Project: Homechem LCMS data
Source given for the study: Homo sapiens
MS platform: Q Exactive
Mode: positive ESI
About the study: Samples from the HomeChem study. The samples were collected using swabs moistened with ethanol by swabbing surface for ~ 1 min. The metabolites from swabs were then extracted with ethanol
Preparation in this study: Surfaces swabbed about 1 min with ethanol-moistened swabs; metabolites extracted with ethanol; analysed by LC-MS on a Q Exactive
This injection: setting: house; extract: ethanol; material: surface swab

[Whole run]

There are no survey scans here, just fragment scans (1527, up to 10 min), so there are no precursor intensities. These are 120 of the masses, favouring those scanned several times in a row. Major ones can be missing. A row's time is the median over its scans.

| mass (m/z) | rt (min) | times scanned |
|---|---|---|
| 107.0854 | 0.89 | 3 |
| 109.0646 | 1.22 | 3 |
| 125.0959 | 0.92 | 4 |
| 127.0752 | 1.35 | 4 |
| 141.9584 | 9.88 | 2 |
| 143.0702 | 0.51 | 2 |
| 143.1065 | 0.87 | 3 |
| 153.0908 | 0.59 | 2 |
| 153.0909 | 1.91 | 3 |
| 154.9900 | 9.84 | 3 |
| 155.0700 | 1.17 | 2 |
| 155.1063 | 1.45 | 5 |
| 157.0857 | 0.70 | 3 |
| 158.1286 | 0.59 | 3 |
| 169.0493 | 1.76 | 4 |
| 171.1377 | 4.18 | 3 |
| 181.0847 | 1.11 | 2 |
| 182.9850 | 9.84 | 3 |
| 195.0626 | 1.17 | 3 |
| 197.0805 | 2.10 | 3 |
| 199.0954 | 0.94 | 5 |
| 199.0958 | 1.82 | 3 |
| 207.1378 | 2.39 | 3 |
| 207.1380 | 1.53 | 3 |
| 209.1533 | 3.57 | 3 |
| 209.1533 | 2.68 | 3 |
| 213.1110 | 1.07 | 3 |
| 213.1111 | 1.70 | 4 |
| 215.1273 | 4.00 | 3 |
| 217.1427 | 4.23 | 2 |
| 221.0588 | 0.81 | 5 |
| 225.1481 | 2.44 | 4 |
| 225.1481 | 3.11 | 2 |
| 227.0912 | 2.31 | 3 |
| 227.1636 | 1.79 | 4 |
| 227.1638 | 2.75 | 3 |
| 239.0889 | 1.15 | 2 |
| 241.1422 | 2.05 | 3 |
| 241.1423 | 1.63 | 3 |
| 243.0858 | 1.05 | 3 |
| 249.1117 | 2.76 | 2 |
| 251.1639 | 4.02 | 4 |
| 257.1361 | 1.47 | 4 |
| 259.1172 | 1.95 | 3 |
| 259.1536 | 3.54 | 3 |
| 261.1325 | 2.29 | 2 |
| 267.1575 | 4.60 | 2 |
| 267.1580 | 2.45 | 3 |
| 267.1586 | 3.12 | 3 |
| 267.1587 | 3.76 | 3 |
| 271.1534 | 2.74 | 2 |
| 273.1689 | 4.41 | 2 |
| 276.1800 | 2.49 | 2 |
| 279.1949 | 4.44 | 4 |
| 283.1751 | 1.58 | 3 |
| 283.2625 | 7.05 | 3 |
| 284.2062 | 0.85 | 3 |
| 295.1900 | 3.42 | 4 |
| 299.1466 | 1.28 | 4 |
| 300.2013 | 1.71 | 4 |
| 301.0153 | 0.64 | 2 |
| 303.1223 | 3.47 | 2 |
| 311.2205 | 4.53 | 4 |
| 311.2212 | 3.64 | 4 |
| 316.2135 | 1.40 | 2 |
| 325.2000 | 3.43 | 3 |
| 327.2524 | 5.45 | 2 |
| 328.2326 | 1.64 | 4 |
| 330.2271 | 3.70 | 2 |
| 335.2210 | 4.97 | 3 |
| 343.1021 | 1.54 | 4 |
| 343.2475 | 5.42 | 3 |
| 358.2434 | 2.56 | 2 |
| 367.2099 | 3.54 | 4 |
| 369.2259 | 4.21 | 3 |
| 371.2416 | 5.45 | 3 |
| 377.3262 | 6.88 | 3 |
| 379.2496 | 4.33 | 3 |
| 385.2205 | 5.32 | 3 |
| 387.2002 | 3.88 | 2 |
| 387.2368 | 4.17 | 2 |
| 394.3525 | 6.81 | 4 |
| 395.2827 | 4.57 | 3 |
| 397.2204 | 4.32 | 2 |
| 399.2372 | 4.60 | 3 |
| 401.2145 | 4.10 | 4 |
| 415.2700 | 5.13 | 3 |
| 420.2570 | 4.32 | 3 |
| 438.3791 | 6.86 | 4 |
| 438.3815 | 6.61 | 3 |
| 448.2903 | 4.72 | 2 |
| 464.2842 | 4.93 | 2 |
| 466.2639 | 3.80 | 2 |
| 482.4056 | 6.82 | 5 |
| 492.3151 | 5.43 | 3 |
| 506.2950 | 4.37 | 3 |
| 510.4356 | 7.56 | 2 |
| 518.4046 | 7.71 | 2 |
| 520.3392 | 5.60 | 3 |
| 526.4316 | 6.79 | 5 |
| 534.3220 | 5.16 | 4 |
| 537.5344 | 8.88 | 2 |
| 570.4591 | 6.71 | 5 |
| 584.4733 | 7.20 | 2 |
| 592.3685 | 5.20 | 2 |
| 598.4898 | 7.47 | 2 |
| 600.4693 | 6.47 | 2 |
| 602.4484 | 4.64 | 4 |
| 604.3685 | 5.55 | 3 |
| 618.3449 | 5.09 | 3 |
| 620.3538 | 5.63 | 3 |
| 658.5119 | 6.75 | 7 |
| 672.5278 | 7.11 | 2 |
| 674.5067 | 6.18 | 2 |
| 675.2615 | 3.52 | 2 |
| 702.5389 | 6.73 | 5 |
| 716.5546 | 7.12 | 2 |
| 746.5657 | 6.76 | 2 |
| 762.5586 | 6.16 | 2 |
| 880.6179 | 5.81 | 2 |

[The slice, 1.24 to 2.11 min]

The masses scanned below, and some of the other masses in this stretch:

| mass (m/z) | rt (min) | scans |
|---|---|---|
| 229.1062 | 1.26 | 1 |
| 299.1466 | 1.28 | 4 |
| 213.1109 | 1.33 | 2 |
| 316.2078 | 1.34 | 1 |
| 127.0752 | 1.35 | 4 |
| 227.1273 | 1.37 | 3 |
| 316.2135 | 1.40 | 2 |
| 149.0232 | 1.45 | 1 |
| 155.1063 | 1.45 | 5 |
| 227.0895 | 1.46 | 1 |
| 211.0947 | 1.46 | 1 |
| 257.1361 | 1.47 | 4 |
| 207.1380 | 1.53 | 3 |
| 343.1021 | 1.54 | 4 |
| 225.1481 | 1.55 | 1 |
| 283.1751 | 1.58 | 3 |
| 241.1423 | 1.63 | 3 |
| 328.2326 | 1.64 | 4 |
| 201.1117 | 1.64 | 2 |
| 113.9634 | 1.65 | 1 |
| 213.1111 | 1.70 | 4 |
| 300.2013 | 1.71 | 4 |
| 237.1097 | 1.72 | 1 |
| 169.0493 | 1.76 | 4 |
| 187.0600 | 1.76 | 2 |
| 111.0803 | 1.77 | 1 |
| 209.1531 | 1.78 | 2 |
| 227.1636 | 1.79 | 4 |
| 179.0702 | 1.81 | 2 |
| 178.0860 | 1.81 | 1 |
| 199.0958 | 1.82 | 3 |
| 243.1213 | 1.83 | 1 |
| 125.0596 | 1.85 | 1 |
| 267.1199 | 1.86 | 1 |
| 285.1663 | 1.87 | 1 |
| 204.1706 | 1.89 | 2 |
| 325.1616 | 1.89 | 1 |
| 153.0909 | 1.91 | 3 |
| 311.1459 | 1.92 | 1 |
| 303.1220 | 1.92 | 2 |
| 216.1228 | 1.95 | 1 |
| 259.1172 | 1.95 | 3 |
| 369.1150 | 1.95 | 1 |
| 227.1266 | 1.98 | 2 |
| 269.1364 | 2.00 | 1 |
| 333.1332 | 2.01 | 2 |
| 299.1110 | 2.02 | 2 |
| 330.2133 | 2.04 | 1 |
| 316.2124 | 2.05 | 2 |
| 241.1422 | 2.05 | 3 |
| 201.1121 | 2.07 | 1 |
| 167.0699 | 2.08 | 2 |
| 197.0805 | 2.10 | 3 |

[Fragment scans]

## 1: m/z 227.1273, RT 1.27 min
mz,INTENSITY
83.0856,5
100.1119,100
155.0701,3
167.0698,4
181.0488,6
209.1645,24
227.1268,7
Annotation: Likely formula C12H18O4 ([M+H]+, ion C12H19O4+). Much of the strong signal is not assigned to this ion.

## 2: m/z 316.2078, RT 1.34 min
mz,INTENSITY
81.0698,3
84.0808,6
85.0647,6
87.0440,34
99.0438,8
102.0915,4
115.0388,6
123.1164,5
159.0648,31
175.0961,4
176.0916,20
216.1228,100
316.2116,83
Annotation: Fragments with one fitting formula: 115.0388 C5H7O3+, 99.0438 C5H7O2+, 87.0440 C4H7O2+, 85.0647 C5H9O+, 84.0808 C5H10N+.

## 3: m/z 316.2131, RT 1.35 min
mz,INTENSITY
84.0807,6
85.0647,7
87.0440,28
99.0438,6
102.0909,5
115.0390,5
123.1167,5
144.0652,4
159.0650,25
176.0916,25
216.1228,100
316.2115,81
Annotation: Fragments with one fitting formula: 159.0650 C7H11O4+, 123.1167 C9H15+, 115.0390 C5H7O3+, 102.0909 C5H12NO+, 99.0438 C5H7O2+, 87.0440 C4H7O2+, 85.0647 C5H9O+, 84.0807 C5H10N+.

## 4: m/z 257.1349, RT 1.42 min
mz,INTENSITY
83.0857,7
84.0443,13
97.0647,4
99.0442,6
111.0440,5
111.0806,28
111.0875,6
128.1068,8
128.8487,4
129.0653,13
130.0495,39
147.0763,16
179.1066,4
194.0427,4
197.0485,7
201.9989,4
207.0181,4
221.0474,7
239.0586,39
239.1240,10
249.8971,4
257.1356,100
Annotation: Ion formula probably C11H22NaO5+. This scan alone may not settle the call.

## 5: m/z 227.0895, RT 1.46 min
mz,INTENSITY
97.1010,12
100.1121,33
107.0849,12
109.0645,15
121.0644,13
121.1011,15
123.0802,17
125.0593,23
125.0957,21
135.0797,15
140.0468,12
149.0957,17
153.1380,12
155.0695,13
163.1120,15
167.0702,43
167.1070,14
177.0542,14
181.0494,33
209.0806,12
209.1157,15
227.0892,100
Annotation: Fragments with one fitting formula: 167.0702 C9H11O3+, 149.0957 C10H13O+, 125.0593 C7H9O2+, 123.0802 C8H11O+, 121.1011 C9H13+, 121.0644 C8H9O+, 109.0645 C7H9O+, 107.0849 C8H11+, 97.1010 C7H13+.

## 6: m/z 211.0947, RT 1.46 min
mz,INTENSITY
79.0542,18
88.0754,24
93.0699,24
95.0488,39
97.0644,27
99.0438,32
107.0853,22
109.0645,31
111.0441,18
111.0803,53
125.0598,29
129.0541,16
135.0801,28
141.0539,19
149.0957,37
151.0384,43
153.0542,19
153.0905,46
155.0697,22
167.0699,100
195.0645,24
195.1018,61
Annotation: Ion formula probably C11H15O4+. (p = 0.68).
Peaks:
195.0645: C10H11O4+ loss of CH4
167.0699: C9H11O3+ loss of C2H4O
155.0697: C8H11O3+ loss of C3H4O
153.0905: C9H13O2+ loss of C2H2O2
153.0542: C8H9O3+ loss of C3H6O
151.0384: C8H7O3+ loss of C3H8O
149.0957: C10H13O+ loss of CH2O3
141.0539: C7H9O3+ loss of C4H6O
129.0541: C6H9O3+ loss of C5H6O
125.0598: C7H9O2+ loss of C4H6O2
111.0803: C7H11O+
111.0441: C6H7O2+
109.0645: C7H9O+
107.0853: C8H11+
99.0438: C5H7O2+
97.0644: C6H9O+
95.0488: C6H7O+
93.0699: C7H9+
79.0542: C6H7+

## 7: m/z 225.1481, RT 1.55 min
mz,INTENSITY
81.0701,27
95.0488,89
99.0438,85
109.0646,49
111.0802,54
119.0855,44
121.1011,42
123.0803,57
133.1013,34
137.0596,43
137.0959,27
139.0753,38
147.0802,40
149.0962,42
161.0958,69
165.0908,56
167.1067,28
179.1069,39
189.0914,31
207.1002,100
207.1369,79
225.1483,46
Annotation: Likely formula C13H20O3 ([M+H]+, ion C13H21O3+). (p = 0.75).
Peaks:
225.1483: C13H21O3+ (precursor)
207.1369: C13H19O2+ loss of H2O
179.1069: C11H15O2+ loss of C2H6O
167.1067: C10H15O2+ loss of C3H6O
165.0908: C10H13O2+ loss of C3H8O
161.0958: C11H13O+
149.0962: C10H13O+ loss of C3H8O2
147.0802: C10H11O+
139.0753: C8H11O2+ loss of C5H10O
137.0959: C9H13O+ loss of C4H8O2
137.0596: C8H9O2+ loss of C5H12O
133.1013: C10H13+ loss of C3H8O3
123.0803: C8H11O+
121.1011: C9H13+
119.0855: C9H11+
111.0802: C7H11O+
109.0646: C7H9O+
99.0438: C5H7O2+
95.0488: C6H7O+
81.0701: C6H9+

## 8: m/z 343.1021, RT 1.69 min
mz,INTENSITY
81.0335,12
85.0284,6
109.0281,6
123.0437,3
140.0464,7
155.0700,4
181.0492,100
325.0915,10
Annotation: [M+H-H2O]+ of C15H20O10; a weak lead is COc1cc(C(=O)OCC2OC(O)C(O)C(O)C2O)cc(OC)c1O or something close to it. (p = 0.59).
Peaks:
325.0915: C15H17O8+ loss of H2O
181.0492: C9H9O4+
155.0700: C8H11O3+
109.0281: C6H5O2+
85.0284: C4H5O2+
81.0335: C5H5O+

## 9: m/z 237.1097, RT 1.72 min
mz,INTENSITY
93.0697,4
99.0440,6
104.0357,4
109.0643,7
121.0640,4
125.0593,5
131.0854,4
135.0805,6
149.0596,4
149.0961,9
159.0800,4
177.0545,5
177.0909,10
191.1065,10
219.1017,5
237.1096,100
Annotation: Ion formula probably C11H18NaO4+. Another ion of the same compound would help confirm this. (p = 0.71).
Peaks:
237.1096: C11H18NaO4+ (precursor)
177.0909: C11H13O2+
159.0800: C11H11O+
149.0961: C10H13O+
149.0596: C9H9O2+
131.0854: C10H11+
125.0593: C7H9O2+
121.0640: C8H9O+
109.0643: C7H9O+
99.0440: C5H7O2+
93.0697: C7H9+

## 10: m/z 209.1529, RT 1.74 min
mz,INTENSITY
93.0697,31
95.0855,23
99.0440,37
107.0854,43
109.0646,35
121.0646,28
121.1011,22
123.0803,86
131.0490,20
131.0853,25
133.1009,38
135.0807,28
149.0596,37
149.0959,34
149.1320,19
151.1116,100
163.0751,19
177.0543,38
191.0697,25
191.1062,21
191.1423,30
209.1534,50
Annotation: Likely formula C13H20O2 ([M+H]+, ion C13H21O2+). (p = 0.76).
Peaks:
209.1534: C13H21O2+ (precursor)
191.1423: C13H19O+ loss of H2O
151.1116: C10H15O+ loss of C3H6O
149.1320: C11H17+ loss of C2H4O2
149.0959: C10H13O+ loss of C3H8O
133.1009: C10H13+ loss of C3H8O2
131.0853: C10H11+
123.0803: C8H11O+ loss of C5H10O
121.1011: C9H13+ loss of C4H8O2
121.0646: C8H9O+ loss of C5H12O
109.0646: C7H9O+
107.0854: C8H11+
99.0440: C5H7O2+
95.0855: C7H11+
93.0697: C7H9+

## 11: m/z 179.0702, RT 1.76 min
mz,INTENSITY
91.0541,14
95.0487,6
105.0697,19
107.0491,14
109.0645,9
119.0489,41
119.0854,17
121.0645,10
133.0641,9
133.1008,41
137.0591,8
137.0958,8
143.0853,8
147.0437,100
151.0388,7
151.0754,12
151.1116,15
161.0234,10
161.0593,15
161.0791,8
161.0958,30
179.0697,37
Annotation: [M+H]+ of C10H10O3; a weak lead is Methyl 4-hydroxycinnamate, COC(=O)C=Cc1ccc(O)cc1 or something close to it. (p = 0.54).
Peaks:
179.0697: C10H11O3+ (precursor)
161.0593: C10H9O2+ loss of H2O
151.0754: C9H11O2+ loss of CO
151.0388: C8H7O3+ loss of C2H4
147.0437: C9H7O2+ loss of CH4O
137.0591: C8H9O2+ loss of C2H2O
133.0641: C9H9O+ loss of CH2O2
121.0645: C8H9O+ loss of C2H2O2
119.0489: C8H7O+ loss of C2H4O2
109.0645: C7H9O+ loss of C3H2O2
107.0491: C7H7O+ loss of C3H4O2
105.0697: C8H9+ loss of C2H2O3
95.0487: C6H7O+ loss of C4H4O2
91.0541: C7H7+ loss of C3H4O3
Chance of each structure for C10H10O3 [M+H]+:
Methyl 4-hydroxycinnamate, COC(=O)C=Cc1ccc(O)cc1 0.34
Coniferyl aldehyde, COc1cc(C=CC=O)ccc1O 0.07
other 0.59

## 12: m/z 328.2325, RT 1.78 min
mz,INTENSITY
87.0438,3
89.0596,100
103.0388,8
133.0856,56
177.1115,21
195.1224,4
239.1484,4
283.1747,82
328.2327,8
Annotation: Tentatively CCOCCOCCOCCOCCOCCOCCO (C14H30O7, [M+NH4]+). (p = 0.63). Likely class: Organooxygen compounds.
Peaks:
328.2327: C14H34NO7+ (precursor)
283.1747: C12H27O7+ loss of C2H7N
177.1115: C8H17O4+
133.0856: C6H13O3+
103.0388: C4H7O3+
89.0596: C4H9O2+
Chance of each structure for C14H30O7 [M+NH4]+:
CCOCCOCCOCCOCCOCCOCCO 0.63
other 0.37

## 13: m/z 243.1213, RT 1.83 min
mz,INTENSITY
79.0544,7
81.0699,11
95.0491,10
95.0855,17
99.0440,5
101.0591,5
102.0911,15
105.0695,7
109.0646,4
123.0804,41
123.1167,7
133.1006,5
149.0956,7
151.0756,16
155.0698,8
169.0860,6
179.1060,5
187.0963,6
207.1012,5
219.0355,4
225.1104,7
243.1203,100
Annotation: Tentatively Lidamidine, CNC(=N)NC(=O)Nc1c(C)cccc1C (C11H16N4O, [M+Na]+). This scan alone may not settle the call. (p = 0.57).
Peaks:
243.1203: C11H16N4NaO+ (precursor)
225.1104: C11H14N4Na+ loss of H2O
187.0963: C10H14NNaO+•
179.1060: C9H13N3O+•
169.0860: C10H12NNa+•
155.0698: C9H10NNa+•
123.1167: C9H15+
123.0804: C8H11O+
109.0646: C7H9O+
105.0695: C8H9+
102.0911: C5H12NO+
95.0855: C7H11+
95.0491: C6H7O+
81.0699: C6H9+
79.0544: C6H7+
Chance of each structure for C11H16N4O [M+Na]+:
Lidamidine, CNC(=N)NC(=O)Nc1c(C)cccc1C 0.57
other 0.43

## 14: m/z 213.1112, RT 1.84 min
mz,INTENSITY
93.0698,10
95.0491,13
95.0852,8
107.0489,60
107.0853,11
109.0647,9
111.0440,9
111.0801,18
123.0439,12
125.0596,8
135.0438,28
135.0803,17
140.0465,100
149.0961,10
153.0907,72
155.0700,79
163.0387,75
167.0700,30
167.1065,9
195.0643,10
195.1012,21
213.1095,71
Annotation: Precursor loses H2O to 195.1012, C2H6O to 167.0700, C2H4O2 to 153.0907, CH2O2 + H2O to 149.0961. Fragments with one fitting formula: 167.1065 C10H15O2+, 167.0700 C9H11O3+, 155.0700 C8H11O3+, 153.0907 C9H13O2+, 149.0961 C10H13O+, 125.0596 C7H9O2+, 123.0439 C7H7O2+, 111.0801 C7H11O+, 111.0440 C6H7O2+, 109.0647 C7H9O+, 107.0853 C8H11+, 107.0489 C7H7O+, 95.0852 C7H11+, 95.0491 C6H7O+, 93.0698 C7H9+.

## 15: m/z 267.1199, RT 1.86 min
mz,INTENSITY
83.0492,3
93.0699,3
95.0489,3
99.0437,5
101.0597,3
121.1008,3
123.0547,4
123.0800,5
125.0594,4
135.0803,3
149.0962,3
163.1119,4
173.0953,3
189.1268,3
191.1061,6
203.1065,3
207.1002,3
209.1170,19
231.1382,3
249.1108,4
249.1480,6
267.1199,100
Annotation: Likely formula C12H20O5 ([M+Na]+, ion C12H20NaO5+). (p = 0.84).
Peaks:
267.1199: C12H20NaO5+ (precursor)
209.1170: C12H17O3+
191.1061: C12H15O2+
173.0953: C12H13O+
163.1119: C11H15O+
149.0962: C10H13O+
125.0594: C7H9O2+
123.0800: C8H11O+
121.1008: C9H13+
101.0597: C5H9O2+
99.0437: C5H7O2+
95.0489: C6H7O+
93.0699: C7H9+
83.0492: C5H7O+

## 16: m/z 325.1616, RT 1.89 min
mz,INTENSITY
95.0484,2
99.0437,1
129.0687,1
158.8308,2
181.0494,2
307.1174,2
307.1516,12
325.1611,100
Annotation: Likely formula C15H26O6 ([M+Na]+, ion C15H26NaO6+). (p = 0.72).
Peaks:
325.1611: C15H26NaO6+ (precursor)
307.1516: C15H24NaO5+ loss of H2O
99.0437: C5H7O2+
95.0484: C6H7O+

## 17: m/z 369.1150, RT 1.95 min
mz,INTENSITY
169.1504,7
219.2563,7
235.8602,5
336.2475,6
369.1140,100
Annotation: Composition C15H22NaO9+; not identified further. This scan alone may not settle the call.

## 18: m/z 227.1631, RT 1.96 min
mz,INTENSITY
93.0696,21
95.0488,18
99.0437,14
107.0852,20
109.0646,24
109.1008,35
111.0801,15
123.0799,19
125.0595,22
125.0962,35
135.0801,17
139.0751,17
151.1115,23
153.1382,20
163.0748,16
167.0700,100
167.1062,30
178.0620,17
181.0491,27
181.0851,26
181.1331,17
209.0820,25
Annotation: Ion formula probably C13H23O3+. (p = 0.65).
Peaks:
167.1062: C10H15O2+ loss of C3H8O
151.1115: C10H15O+ loss of C3H8O2
139.0751: C8H11O2+ loss of C5H12O
125.0595: C7H9O2+
123.0799: C8H11O+
111.0801: C7H11O+
109.1008: C8H13+
109.0646: C7H9O+
107.0852: C8H11+
99.0437: C5H7O2+
95.0488: C6H7O+
93.0696: C7H9+

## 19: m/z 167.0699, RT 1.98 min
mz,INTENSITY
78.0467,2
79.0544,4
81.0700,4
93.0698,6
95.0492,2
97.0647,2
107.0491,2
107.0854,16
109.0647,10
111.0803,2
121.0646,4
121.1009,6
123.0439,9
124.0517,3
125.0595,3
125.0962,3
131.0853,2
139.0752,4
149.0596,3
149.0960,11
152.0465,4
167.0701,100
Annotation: Likely formula C9H10O3 ([M+H]+, ion C9H11O3+). (p = 0.84).
Peaks:
167.0701: C9H11O3+ (precursor)
152.0465: C8H8O3+•
149.0596: C9H9O2+ loss of H2O
139.0752: C8H11O2+ loss of CO
125.0595: C7H9O2+ loss of C2H2O
124.0517: C7H8O2+•
123.0439: C7H7O2+ loss of C2H4O
121.0646: C8H9O+ loss of CH2O2
111.0803: C7H11O+ loss of C2O2
109.0647: C7H9O+ loss of C2H2O2
107.0491: C7H7O+ loss of C2H4O2
97.0647: C6H9O+ loss of C3H2O2
95.0492: C6H7O+ loss of C3H4O2
93.0698: C7H9+ loss of C2H2O3
81.0700: C6H9+ loss of C3H2O3
79.0544: C6H7+ loss of C3H4O3
78.0467: C6H6+•

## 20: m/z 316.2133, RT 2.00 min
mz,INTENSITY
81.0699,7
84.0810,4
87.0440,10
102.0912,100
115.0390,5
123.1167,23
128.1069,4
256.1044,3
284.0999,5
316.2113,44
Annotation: Fragments with one fitting formula: 123.1167 C9H15+, 102.0912 C5H12NO+, 87.0440 C4H7O2+, 81.0699 C6H9+.

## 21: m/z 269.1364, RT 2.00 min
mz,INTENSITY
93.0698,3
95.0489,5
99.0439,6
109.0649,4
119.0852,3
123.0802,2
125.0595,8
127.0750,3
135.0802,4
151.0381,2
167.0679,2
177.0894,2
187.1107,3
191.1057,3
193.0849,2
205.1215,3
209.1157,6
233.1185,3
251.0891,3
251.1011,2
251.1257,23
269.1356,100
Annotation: Ion formula probably C12H22NaO5+. This scan alone may not settle the call. (p = 0.73).
Peaks:
269.1356: C12H22NaO5+ (precursor)
251.1257: C12H20NaO4+ loss of H2O
191.1057: C12H15O2+
167.0679: C7H12NaO3+
127.0750: C7H11O2+
125.0595: C7H9O2+
123.0802: C8H11O+
119.0852: C9H11+
109.0649: C7H9O+
99.0439: C5H7O2+
95.0489: C6H7O+
93.0698: C7H9+

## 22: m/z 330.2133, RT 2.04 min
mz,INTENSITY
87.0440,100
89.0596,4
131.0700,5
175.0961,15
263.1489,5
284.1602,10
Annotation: Fragments with one fitting formula: 87.0440 C4H7O2+.

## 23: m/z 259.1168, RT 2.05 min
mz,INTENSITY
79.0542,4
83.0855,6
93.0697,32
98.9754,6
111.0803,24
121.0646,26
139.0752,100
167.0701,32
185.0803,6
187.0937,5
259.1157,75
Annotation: Tentative formulas, best first: C12H19O6+ 0.87. Top candidate: [M+H]+ of C12H18O6. Under C12H19O6+: assigned ions: 185.0803 C9H13O4+, 167.0701 C9H11O3+, 139.0752 C8H11O2+, 121.0646 C8H9O+, 111.0803 C7H11O+, 93.0697 C7H9+, 83.0855 C6H11+, 79.0542 C6H7+.

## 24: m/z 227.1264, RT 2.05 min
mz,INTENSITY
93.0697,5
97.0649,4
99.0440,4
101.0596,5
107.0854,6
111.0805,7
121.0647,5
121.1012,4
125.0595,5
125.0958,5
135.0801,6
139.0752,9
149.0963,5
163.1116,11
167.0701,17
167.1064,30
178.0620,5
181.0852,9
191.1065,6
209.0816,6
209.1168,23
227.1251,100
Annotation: Precursor loses H2O to 209.1168, C2H6O to 181.0852, C2H4O2 to 167.1064. Fragments with one fitting formula: 167.1064 C10H15O2+, 167.0701 C9H11O3+, 163.1116 C11H15O+, 149.0963 C10H13O+, 139.0752 C8H11O2+, 125.0595 C7H9O2+, 121.1012 C9H13+, 121.0647 C8H9O+, 111.0805 C7H11O+, 107.0854 C8H11+, 101.0596 C5H9O2+, 99.0440 C5H7O2+, 97.0649 C6H9O+, 93.0697 C7H9+.

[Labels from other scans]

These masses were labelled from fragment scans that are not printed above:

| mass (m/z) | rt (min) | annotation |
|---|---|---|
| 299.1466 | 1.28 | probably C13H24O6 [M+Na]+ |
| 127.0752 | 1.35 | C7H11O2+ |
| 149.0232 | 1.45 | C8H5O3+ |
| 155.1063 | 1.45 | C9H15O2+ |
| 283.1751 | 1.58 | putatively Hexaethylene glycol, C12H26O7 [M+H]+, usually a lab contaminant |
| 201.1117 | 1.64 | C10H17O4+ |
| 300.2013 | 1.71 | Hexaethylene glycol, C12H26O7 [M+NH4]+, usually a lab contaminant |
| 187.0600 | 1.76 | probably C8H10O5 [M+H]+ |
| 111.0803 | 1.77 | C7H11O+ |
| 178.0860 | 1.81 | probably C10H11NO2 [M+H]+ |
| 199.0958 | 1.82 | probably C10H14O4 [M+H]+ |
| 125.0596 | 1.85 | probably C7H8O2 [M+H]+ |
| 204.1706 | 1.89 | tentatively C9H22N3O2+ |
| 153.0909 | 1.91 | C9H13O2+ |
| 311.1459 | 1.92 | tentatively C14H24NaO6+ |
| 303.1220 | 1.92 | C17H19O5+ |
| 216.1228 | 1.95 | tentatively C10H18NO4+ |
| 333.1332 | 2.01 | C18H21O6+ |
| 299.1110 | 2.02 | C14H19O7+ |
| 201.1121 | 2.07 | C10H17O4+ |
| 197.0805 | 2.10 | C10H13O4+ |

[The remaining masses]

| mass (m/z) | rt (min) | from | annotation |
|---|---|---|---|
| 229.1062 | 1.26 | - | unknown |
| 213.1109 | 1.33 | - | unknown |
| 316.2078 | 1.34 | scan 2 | unknown |
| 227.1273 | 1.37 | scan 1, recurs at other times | probably C12H18O4 [M+H]+ (the spectrum may be mixed) (perhaps background, or a peak's tail) |
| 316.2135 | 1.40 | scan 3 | unknown |
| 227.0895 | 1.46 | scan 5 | unknown |
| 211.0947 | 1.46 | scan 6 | tentatively C11H15O4+ |
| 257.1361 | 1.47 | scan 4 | tentatively C11H22NaO5+ |
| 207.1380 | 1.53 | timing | probably [M+H-H2O]+ of the molecule that gives 225.1481 (C13H20O3) |
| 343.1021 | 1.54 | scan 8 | tentatively COc1cc(C(=O)OCC2OC(O)C(O)C(O)C2O)cc(OC)c1O or an isomer, C15H20O10 [M+H-H2O]+ |
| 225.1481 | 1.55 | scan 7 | probably C13H20O3 [M+H]+ |
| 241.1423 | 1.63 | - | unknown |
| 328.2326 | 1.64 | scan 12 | tentatively CCOCCOCCOCCOCCOCCOCCO, C14H30O7 [M+NH4]+, usually a lab contaminant |
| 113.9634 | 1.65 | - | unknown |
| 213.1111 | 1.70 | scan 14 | unknown |
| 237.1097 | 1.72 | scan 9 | tentatively C11H18NaO4+ |
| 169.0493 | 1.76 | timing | probably [M+H-H2O]+ of the molecule that gives 187.0600 (C8H10O5) |
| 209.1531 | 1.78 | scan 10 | probably C13H20O2 [M+H]+ |
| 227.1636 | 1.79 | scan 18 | tentatively C13H23O3+ |
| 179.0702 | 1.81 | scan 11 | tentatively Methyl 4-hydroxycinnamate or an isomer, C10H10O3 [M+H]+ |
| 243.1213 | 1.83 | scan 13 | tentatively Lidamidine, C11H16N4O [M+Na]+ |
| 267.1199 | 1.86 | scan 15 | probably C12H20O5 [M+Na]+ |
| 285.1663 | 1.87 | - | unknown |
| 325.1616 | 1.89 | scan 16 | probably C15H26O6 [M+Na]+ |
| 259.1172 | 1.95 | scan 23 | unknown |
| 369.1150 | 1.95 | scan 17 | probably C15H22NaO9+ |
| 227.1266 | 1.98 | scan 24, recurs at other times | unknown (perhaps background, or a peak's tail) |
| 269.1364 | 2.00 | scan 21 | tentatively C12H22NaO5+ |
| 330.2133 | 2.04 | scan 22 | unknown |
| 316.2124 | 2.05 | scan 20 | unknown |
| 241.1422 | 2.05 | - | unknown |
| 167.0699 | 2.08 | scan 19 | probably C9H10O3 [M+H]+ |

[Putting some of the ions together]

- At 1.55 min, 2 masses probably come from one molecule, C13H20O3: 225.1481 [M+H]+ and 207.1380 [M+H-H2O]+.
- At 1.76 min, 2 masses probably come from one molecule, C8H10O5: 187.0600 [M+H]+ and 169.0493 [M+H-H2O]+.